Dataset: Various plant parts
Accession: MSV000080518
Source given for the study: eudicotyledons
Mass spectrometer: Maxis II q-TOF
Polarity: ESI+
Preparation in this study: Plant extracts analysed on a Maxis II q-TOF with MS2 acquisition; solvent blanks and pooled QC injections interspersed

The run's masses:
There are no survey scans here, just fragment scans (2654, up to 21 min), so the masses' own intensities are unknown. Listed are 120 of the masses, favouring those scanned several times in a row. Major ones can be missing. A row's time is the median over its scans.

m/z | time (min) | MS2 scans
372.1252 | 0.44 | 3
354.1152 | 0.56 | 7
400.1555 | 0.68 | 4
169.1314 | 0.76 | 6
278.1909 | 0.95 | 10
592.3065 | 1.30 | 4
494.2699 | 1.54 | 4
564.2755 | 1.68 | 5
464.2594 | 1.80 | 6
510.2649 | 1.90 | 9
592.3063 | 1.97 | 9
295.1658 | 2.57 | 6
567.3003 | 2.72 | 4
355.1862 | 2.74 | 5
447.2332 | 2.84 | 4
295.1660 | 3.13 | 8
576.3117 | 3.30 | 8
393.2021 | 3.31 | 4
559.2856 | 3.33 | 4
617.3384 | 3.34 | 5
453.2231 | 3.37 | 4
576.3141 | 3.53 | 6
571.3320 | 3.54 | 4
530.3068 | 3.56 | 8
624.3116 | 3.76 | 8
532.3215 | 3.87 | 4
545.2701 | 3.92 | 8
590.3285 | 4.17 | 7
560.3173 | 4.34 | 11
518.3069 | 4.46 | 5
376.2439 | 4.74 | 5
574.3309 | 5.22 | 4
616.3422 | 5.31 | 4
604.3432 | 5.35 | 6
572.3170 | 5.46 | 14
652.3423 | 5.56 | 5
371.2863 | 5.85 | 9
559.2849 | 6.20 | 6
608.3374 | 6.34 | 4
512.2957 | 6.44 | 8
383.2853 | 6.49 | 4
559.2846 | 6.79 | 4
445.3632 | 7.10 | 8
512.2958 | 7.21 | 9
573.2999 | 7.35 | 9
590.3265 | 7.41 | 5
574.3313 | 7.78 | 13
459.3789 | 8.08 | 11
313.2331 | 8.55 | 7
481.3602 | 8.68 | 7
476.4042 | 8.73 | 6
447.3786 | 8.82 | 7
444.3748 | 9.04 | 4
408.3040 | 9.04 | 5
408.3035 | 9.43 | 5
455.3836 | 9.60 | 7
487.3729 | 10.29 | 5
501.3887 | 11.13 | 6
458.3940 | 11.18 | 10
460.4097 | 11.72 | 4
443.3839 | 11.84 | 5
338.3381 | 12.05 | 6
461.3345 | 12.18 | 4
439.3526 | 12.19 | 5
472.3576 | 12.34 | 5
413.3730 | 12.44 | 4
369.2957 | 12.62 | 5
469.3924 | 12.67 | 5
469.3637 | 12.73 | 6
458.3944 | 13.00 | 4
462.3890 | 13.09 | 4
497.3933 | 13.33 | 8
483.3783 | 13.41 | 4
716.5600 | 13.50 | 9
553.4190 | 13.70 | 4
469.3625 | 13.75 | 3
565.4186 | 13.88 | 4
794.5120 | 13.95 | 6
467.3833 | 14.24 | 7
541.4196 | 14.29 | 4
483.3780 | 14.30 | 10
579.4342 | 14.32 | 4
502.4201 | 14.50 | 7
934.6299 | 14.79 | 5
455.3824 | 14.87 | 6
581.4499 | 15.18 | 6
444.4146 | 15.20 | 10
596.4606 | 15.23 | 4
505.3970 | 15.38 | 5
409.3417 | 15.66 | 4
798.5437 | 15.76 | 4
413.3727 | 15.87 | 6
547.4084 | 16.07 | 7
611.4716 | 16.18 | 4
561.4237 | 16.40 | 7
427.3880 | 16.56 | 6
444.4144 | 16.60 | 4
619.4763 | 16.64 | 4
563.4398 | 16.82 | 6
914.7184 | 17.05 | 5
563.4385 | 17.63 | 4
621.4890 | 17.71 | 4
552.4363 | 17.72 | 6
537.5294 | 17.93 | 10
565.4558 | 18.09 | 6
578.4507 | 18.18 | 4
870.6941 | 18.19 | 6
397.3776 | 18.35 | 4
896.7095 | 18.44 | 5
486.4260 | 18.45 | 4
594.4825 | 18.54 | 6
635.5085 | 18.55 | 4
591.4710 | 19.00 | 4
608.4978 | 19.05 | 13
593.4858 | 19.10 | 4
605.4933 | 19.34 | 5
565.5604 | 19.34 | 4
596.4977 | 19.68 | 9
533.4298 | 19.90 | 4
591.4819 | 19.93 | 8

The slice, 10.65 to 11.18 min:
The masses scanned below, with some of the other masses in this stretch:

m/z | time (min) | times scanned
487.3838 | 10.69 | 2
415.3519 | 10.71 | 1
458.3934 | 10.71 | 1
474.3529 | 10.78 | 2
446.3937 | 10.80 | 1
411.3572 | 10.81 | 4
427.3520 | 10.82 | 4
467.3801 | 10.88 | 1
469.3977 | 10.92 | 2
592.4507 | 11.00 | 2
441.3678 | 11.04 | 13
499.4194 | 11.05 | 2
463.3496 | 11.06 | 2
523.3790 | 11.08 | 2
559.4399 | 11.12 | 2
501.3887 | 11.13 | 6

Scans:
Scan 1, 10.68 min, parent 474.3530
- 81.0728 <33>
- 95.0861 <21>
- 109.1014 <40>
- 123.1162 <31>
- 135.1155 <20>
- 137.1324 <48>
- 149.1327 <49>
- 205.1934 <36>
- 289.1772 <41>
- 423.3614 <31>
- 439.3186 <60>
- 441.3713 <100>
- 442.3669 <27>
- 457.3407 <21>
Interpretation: Losses from the precursor: H2O + NH3 to 439.3186. Small ions: 95.0861 C7H11+.

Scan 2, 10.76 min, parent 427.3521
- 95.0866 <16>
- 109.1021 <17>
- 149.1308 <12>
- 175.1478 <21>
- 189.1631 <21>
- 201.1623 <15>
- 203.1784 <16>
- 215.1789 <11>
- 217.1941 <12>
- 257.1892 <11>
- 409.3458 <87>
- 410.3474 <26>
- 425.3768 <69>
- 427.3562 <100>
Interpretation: Ion C29H47O2+, likely [M+H]+ of C29H46O2; structure open.
Fragment ions:
427.3562 = precursor
409.3458 = C29H45O+ loss of H2O
257.1892 = C18H25O+ loss of C11H22O
217.1941 = C16H25+
215.1789 = C16H23+
203.1784 = C15H23+
201.1623 = C15H21+
189.1631 = C14H21+
109.1021 = C8H13+
95.0866 = C7H11+

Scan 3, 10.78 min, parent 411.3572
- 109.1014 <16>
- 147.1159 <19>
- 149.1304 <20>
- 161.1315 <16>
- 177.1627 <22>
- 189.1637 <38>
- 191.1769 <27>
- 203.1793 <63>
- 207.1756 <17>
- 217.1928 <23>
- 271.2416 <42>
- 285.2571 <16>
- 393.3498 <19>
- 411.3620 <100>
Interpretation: Ion formula probably C29H47O+. A better scan would help confirm this.
Candidates for C29H46O [M+H]+, with the chance of each:
CC1(C)CCC2CCC3(C)C(=CCC4C5(C)CCC(=O)C(C)(C)C5CCC43C)C2C1 0.15
CC1CCC2(C)CCC3(C)C(=CCC4C5(C)CCC(=O)C(C)C5CCC43C)C2C1C 0.03
none of these 0.82
Fragment ions:
411.3620 = precursor
393.3498 = C29H45+ loss of H2O
285.2571 = C21H33+ loss of C8H14O
271.2416 = C20H31+ loss of C9H16O
217.1928 = C16H25+ loss of C13H22O
207.1756 = C14H23O+
203.1793 = C15H23+
189.1637 = C14H21+
177.1627 = C13H21+
147.1159 = C11H15+
109.1014 = C8H13+

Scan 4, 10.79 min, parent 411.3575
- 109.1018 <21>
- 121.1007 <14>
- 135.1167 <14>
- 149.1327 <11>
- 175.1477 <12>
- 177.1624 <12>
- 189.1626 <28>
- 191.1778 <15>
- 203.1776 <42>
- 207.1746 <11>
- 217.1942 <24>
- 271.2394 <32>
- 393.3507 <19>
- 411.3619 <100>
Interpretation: Ion C29H47O+, likely [M+H]+ of C29H46O; structure open. Likely class: Prenol lipids.
Candidates for C29H46O [M+H]+, with the chance of each:
CC1(C)CCC2CCC3(C)C(=CCC4C5(C)CCC(=O)C(C)(C)C5CCC43C)C2C1 0.15
CC1CCC2(C)CCC3(C)C(=CCC4C5(C)CCC(=O)C(C)C5CCC43C)C2C1C 0.03
none of these 0.82
Fragment ions:
411.3619 = precursor
393.3507 = C29H45+ loss of H2O
271.2394 = C20H31+ loss of C9H16O
217.1942 = C16H25+ loss of C13H22O
207.1746 = C14H23O+
203.1776 = C15H23+
189.1626 = C14H21+
177.1624 = C13H21+
109.1018 = C8H13+

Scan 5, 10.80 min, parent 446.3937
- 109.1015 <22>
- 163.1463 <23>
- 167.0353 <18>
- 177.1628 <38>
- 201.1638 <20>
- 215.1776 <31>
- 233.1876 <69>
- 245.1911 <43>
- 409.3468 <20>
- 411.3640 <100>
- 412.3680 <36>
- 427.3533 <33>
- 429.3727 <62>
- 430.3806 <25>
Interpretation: Small ions: 109.1015 C8H13+. Formula candidates: C29H52NO2+, score 0.26.

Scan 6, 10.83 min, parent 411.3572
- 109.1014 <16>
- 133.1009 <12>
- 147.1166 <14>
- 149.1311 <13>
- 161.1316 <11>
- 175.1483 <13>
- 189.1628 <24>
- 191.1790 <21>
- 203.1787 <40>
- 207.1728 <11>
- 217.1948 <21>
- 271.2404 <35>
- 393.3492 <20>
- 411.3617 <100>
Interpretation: Ion C29H47O+, likely [M+H]+ of C29H46O; structure open. Likely class: Prenol lipids.
Candidates for C29H46O [M+H]+, with the chance of each:
CC1(C)CCC2CCC3(C)C(=CCC4C5(C)CCC(=O)C(C)(C)C5CCC43C)C2C1 0.15
CC1CCC2(C)CCC3(C)C(=CCC4C5(C)CCC(=O)C(C)C5CCC43C)C2C1C 0.03
none of these 0.82
Fragment ions:
411.3617 = precursor
393.3492 = C29H45+ loss of H2O
271.2404 = C20H31+ loss of C9H16O
217.1948 = C16H25+ loss of C13H22O
207.1728 = C14H23O+
203.1787 = C15H23+
189.1628 = C14H21+
147.1166 = C11H15+
133.1009 = C10H13+
109.1014 = C8H13+

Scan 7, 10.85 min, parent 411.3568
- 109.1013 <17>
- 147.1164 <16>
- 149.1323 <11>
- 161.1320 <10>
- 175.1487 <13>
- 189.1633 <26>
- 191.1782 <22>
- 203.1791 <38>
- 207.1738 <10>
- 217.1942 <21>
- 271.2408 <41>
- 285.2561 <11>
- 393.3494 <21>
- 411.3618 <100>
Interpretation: Ion formula probably C29H47O+. A better scan would help confirm this.
Fragment ions:
411.3618 = precursor
393.3494 = C29H45+ loss of H2O
285.2561 = C21H33+ loss of C8H14O
271.2408 = C20H31+ loss of C9H16O
217.1942 = C16H25+ loss of C13H22O
207.1738 = C14H23O+
203.1791 = C15H23+
189.1633 = C14H21+
147.1164 = C11H15+
109.1013 = C8H13+

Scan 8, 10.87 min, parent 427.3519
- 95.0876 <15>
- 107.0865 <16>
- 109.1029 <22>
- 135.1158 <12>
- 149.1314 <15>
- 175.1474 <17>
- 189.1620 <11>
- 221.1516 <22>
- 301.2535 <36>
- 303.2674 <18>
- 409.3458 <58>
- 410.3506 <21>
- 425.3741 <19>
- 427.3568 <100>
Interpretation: Ion formula probably C29H47O2+. A better scan would help confirm this.
Fragment ions:
427.3568 = precursor
409.3458 = C29H45O+ loss of H2O
303.2674 = C21H35O+ loss of C8H12O
301.2535 = C21H33O+ loss of C8H14O
221.1516 = C14H21O2+
189.1620 = C14H21+
107.0865 = C8H11+

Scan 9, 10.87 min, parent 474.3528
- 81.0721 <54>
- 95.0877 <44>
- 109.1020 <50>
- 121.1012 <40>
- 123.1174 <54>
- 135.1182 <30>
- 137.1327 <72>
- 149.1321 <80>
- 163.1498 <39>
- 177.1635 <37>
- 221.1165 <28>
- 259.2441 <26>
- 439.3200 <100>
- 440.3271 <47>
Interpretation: Small ions: 137.1327 C10H17+, 109.1020 C8H13+. Formula candidates: C24H48N3O6+, score 0.11; C29H48NO4+, score 0.09.

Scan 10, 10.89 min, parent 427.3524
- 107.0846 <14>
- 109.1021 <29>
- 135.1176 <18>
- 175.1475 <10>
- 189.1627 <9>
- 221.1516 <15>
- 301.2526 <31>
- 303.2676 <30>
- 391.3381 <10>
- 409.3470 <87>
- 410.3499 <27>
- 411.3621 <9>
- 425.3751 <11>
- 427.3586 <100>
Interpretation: Ion formula probably C29H47O2+. A better scan would help confirm this.
Fragment ions:
427.3586 = precursor
409.3470 = C29H45O+ loss of H2O
391.3381 = C29H43+ loss of 2 H2O
303.2676 = C21H35O+ loss of C8H12O
301.2526 = C21H33O+ loss of C8H14O
221.1516 = C14H21O2+
189.1627 = C14H21+
109.1021 = C8H13+
107.0846 = C8H11+

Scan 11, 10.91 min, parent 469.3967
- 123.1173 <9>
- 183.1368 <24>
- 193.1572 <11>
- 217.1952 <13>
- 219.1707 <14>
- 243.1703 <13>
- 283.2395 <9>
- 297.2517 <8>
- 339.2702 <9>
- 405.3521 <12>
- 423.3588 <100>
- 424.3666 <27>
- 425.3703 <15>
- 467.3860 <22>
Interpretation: Formula candidates: C27H53N2O4+, score 0.13.

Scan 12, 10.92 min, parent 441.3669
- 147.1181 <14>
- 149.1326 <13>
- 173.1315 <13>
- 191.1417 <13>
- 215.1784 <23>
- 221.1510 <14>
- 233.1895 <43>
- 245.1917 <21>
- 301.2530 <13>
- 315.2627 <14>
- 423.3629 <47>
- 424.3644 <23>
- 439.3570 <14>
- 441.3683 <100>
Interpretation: The ion is C30H49O2+. A better scan would help confirm this.
Fragment ions:
441.3683 = precursor
423.3629 = C30H47O+ loss of H2O
301.2530 = C21H33O+ loss of C9H16O
245.1917 = C17H25O+ loss of C13H24O
233.1895 = C16H25O+
221.1510 = C14H21O2+
215.1784 = C16H23+
191.1417 = C13H19O+
173.1315 = C13H17+
147.1181 = C11H15+

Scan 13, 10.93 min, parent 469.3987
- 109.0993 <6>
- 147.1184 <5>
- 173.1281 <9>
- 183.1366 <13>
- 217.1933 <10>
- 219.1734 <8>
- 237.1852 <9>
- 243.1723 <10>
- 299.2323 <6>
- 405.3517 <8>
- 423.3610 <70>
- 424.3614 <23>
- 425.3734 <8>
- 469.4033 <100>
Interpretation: Formula candidates: C27H53N2O4+, score 0.52. Top candidate: [M+H]+ of C27H52N2O4. Assuming C27H53N2O4+: peaks explained: 425.3734 C25H49N2O3+, 423.3610 C25H47N2O3+, 299.2323 C16H31N2O3+, 237.1852 C15H25O2+, 219.1734 C15H23O+, 217.1933 C16H25+, 183.1366 C11H19O2+, 173.1281 C8H17N2O2+, 147.1184 C11H15+, 109.0993 C8H13+.

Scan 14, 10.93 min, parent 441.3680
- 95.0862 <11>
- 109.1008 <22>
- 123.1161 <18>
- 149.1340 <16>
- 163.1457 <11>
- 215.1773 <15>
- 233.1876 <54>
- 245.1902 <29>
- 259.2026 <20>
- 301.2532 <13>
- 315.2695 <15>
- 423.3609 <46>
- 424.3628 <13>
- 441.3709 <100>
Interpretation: Ion C30H49O2+, likely [M+H]+ of C30H48O2; structure open. A better scan would help confirm this.
Fragment ions:
441.3709 = precursor
423.3609 = C30H47O+ loss of H2O
315.2695 = C22H35O+ loss of C8H14O
301.2532 = C21H33O+ loss of C9H16O
259.2026 = C18H27O+ loss of C12H22O
245.1902 = C17H25O+ loss of C13H24O
233.1876 = C16H25O+
215.1773 = C16H23+
109.1008 = C8H13+
95.0862 = C7H11+

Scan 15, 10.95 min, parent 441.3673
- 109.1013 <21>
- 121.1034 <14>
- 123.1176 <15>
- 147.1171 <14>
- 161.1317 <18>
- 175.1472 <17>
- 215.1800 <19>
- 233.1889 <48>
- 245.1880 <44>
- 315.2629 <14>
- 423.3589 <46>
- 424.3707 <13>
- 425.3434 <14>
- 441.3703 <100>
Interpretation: Ion C30H49O2+, likely [M+H]+ of C30H48O2; structure open. A better scan would help confirm this.
Fragment ions:
441.3703 = precursor
425.3434 = C29H45O2+ loss of CH4
423.3589 = C30H47O+ loss of H2O
245.1880 = C17H25O+ loss of C13H24O
233.1889 = C16H25O+
215.1800 = C16H23+
147.1171 = C11H15+
109.1013 = C8H13+

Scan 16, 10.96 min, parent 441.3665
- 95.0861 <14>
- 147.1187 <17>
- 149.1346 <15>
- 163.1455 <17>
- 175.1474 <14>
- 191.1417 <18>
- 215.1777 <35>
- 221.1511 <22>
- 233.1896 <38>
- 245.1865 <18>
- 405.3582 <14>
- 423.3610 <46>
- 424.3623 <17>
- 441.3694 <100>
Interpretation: Small ions: 95.0861 C7H11+. Formula candidates: C25H49N2O4+, score 0.39.

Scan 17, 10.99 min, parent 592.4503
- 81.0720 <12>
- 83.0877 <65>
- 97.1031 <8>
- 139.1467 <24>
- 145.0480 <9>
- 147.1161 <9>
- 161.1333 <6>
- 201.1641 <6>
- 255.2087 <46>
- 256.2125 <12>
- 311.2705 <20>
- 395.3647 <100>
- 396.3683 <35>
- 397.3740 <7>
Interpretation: Likely Stigmasterol glucoside, CCC(C=CC(C)C1CCC2C3CC=C4CC(OC5OC(CO)C(O)C(O)C5O)CCC4(C)C3CCC12C)C(C)C or a close isomer (C35H58O6, [M+NH4]+). Likely class: Steroids and steroid derivatives.
Fragment ions:
395.3647 = C29H47+ loss of C6H15NO6
311.2705 = C23H35+
255.2087 = C19H27+
201.1641 = C15H21+
147.1161 = C11H15+
145.0480 = C6H9O4+
139.1467 = C10H19+

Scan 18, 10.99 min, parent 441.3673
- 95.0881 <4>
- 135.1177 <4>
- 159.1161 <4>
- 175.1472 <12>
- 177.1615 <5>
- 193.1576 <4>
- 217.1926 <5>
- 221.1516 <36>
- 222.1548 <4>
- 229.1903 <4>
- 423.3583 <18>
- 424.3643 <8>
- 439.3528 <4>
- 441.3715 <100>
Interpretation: Ion C30H49O2+, likely [M+H]+ of C30H48O2; structure open.
Fragment ions:
441.3715 = precursor
423.3583 = C30H47O+ loss of H2O
221.1516 = C14H21O2+
217.1926 = C16H25+
193.1576 = C13H21O+
177.1615 = C13H21+
159.1161 = C12H15+

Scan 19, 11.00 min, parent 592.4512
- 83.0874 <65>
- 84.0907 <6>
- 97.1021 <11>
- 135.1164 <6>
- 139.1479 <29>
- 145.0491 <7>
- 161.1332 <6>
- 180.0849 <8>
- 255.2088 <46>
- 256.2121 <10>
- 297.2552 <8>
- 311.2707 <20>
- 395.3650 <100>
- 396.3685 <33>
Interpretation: Likely Stigmasterol glucoside, CCC(C=CC(C)C1CCC2C3CC=C4CC(OC5OC(CO)C(O)C(O)C5O)CCC4(C)C3CCC12C)C(C)C or a close isomer (C35H58O6, [M+NH4]+).
Fragment ions:
395.3650 = C29H47+ loss of C6H15NO6
311.2707 = C23H35+
297.2552 = C22H33+
255.2088 = C19H27+
180.0849 = C6H14NO5+
145.0491 = C6H9O4+
139.1479 = C10H19+
97.1021 = C7H13+

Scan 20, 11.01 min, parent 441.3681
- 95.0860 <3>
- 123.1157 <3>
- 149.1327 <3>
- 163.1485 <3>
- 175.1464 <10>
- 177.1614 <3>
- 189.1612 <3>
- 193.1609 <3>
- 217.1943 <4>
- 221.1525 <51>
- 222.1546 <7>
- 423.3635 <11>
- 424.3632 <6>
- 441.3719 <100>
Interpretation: Ion C30H49O2+, likely [M+H]+ of C30H48O2; structure open.
Fragment ions:
441.3719 = precursor
423.3635 = C30H47O+ loss of H2O
221.1525 = C14H21O2+
217.1943 = C16H25+
189.1612 = C14H21+
177.1614 = C13H21+
95.0860 = C7H11+

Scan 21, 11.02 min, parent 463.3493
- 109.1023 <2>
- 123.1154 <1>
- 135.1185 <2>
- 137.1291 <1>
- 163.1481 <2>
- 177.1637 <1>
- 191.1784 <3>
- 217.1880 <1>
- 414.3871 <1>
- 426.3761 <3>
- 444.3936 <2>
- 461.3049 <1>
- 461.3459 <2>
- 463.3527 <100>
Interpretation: The ion is C30H48NaO2+. Another ion of the same compound would help confirm this.

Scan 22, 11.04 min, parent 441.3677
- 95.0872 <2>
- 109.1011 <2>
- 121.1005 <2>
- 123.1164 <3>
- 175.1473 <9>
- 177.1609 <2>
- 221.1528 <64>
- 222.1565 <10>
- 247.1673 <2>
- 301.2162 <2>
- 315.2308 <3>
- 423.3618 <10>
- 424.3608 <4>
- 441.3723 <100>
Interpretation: Ion formula probably C30H49O2+. A better scan would help confirm this.
Fragment ions:
441.3723 = precursor
423.3618 = C30H47O+ loss of H2O
315.2308 = C21H31O2+ loss of C9H18
221.1528 = C14H21O2+

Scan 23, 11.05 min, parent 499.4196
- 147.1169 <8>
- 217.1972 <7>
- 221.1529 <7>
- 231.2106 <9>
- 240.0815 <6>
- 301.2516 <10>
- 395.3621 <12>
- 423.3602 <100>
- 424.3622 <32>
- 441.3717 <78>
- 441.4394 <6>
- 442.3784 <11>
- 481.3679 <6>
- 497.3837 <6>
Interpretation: Ion formula probably C32H55N2O2+. Another ion of the same compound would help confirm this.
Fragment ions:
441.3717 = C30H49O2+ loss of C2H6N2
423.3602 = C30H47O+ loss of C2H8N2O
301.2516 = C21H33O+ loss of C11H22N2O
231.2106 = C17H27+
221.1529 = C14H21O2+
217.1972 = C16H25+
147.1169 = C11H15+

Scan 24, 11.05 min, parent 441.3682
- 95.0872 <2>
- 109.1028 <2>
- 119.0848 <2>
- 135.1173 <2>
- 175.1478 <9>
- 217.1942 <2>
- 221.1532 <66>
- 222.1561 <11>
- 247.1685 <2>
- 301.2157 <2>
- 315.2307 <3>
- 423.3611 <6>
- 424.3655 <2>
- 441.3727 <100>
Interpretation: Ion formula probably C30H49O2+. A better scan would help confirm this.
Fragment ions:
441.3727 = precursor
423.3611 = C30H47O+ loss of H2O
315.2307 = C21H31O2+ loss of C9H18
221.1532 = C14H21O2+

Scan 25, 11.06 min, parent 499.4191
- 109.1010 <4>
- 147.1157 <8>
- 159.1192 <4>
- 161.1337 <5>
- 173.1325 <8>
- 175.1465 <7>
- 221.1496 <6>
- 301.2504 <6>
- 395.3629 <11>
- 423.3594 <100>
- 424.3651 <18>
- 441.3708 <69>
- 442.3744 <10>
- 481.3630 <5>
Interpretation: Formula candidates: C33H55O3+, score 0.20.

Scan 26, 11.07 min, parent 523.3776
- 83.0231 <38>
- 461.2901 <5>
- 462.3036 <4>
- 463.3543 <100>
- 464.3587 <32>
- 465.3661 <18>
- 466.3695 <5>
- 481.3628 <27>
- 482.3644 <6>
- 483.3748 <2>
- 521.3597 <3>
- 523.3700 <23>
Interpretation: Ion formula probably C32H52NaO4+. Another ion of the same compound would help confirm this.
Fragment ions:
523.3700 = precursor
481.3628 = C30H50NaO3+ loss of C2H2O
465.3661 = C30H50NaO2+ loss of C2H2O2
463.3543 = C30H48NaO2+ loss of C2H4O2

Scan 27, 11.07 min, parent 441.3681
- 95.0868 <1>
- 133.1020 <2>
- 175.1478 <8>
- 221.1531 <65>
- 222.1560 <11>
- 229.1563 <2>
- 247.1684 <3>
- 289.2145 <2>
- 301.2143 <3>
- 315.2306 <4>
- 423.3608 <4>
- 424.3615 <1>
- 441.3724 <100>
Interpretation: Ion formula probably C30H49O2+. A better scan would help confirm this.
Fragment ions:
441.3724 = precursor
423.3608 = C30H47O+ loss of H2O
315.2306 = C21H31O2+ loss of C9H18
301.2143 = C20H29O2+ loss of C10H20
247.1684 = C16H23O2+ loss of C14H26
221.1531 = C14H21O2+

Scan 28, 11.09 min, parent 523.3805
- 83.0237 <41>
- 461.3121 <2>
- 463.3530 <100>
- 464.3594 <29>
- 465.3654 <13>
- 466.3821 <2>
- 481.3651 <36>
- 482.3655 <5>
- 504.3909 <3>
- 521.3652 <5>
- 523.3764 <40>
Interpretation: Ion formula probably C32H52NaO4+. Another ion of the same compound would help confirm this.
Fragment ions:
523.3764 = precursor
481.3651 = C30H50NaO3+ loss of C2H2O
463.3530 = C30H48NaO2+ loss of C2H4O2

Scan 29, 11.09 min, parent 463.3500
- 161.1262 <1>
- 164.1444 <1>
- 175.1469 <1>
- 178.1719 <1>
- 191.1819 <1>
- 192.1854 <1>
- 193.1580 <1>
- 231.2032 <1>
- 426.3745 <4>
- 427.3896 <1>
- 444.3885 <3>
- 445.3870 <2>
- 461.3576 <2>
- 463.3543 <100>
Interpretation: Ion formula probably C30H48NaO2+. Another ion of the same compound would help confirm this.

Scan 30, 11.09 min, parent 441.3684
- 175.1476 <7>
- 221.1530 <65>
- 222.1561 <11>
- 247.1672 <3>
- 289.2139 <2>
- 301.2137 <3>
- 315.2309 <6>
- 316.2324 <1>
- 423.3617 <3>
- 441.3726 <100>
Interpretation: Ion formula probably C30H49O2+. A better scan would help confirm this.
Fragment ions:
441.3726 = precursor
423.3617 = C30H47O+ loss of H2O
315.2309 = C21H31O2+ loss of C9H18
301.2137 = C20H29O2+ loss of C10H20
247.1672 = C16H23O2+ loss of C14H26
221.1530 = C14H21O2+

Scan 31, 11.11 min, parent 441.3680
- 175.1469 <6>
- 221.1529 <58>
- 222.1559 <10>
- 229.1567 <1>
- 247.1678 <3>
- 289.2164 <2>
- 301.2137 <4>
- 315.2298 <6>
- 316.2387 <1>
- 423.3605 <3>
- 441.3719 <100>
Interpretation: Ion formula probably C30H49O2+. A better scan would help confirm this.
Fragment ions:
441.3719 = precursor
423.3605 = C30H47O+ loss of H2O
315.2298 = C21H31O2+ loss of C9H18
301.2137 = C20H29O2+ loss of C10H20
247.1678 = C16H23O2+ loss of C14H26
221.1529 = C14H21O2+

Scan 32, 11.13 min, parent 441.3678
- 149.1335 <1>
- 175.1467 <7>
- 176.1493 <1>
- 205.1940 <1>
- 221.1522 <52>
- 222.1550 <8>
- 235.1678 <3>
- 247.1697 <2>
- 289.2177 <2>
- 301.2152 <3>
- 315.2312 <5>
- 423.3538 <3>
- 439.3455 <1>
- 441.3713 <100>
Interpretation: Ion formula probably C30H49O2+. A better scan would help confirm this.
Fragment ions:
441.3713 = precursor
315.2312 = C21H31O2+ loss of C9H18
301.2152 = C20H29O2+ loss of C10H20
289.2177 = C19H29O2+ loss of C11H20
235.1678 = C15H23O2+
221.1522 = C14H21O2+

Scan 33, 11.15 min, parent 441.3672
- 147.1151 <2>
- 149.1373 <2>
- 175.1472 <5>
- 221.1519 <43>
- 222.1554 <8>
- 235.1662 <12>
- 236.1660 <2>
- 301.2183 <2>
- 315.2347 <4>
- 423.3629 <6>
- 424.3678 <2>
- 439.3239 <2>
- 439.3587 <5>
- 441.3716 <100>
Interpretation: Ion formula probably C30H49O2+. A better scan would help confirm this.
Fragment ions:
441.3716 = precursor
423.3629 = C30H47O+ loss of H2O
315.2347 = C21H31O2+ loss of C9H18
301.2183 = C20H29O2+ loss of C10H20
235.1662 = C15H23O2+
221.1519 = C14H21O2+

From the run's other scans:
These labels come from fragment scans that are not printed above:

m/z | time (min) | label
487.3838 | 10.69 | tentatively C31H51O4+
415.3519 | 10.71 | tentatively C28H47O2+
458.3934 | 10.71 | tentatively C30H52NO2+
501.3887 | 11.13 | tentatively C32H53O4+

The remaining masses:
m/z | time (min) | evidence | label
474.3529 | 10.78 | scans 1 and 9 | unknown
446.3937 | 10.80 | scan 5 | unknown
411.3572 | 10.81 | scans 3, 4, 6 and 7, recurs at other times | probably C29H46O [M+H]+ (perhaps background, or a peak's tail)
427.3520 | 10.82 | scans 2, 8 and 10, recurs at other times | probably C29H46O2 [M+H]+ (perhaps background, or a peak's tail)
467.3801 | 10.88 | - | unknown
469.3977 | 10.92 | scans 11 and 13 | unknown
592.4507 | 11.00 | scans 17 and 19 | likely Stigmasterol glucoside or an isomer, C35H58O6 [M+NH4]+
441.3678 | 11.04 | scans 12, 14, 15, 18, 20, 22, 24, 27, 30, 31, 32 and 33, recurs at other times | probably C30H48O2 [M+H]+ (perhaps background, or a peak's tail)
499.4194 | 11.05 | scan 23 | tentatively C32H55N2O2+
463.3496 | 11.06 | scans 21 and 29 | probably C30H48NaO2+
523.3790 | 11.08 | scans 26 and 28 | tentatively C32H52NaO4+
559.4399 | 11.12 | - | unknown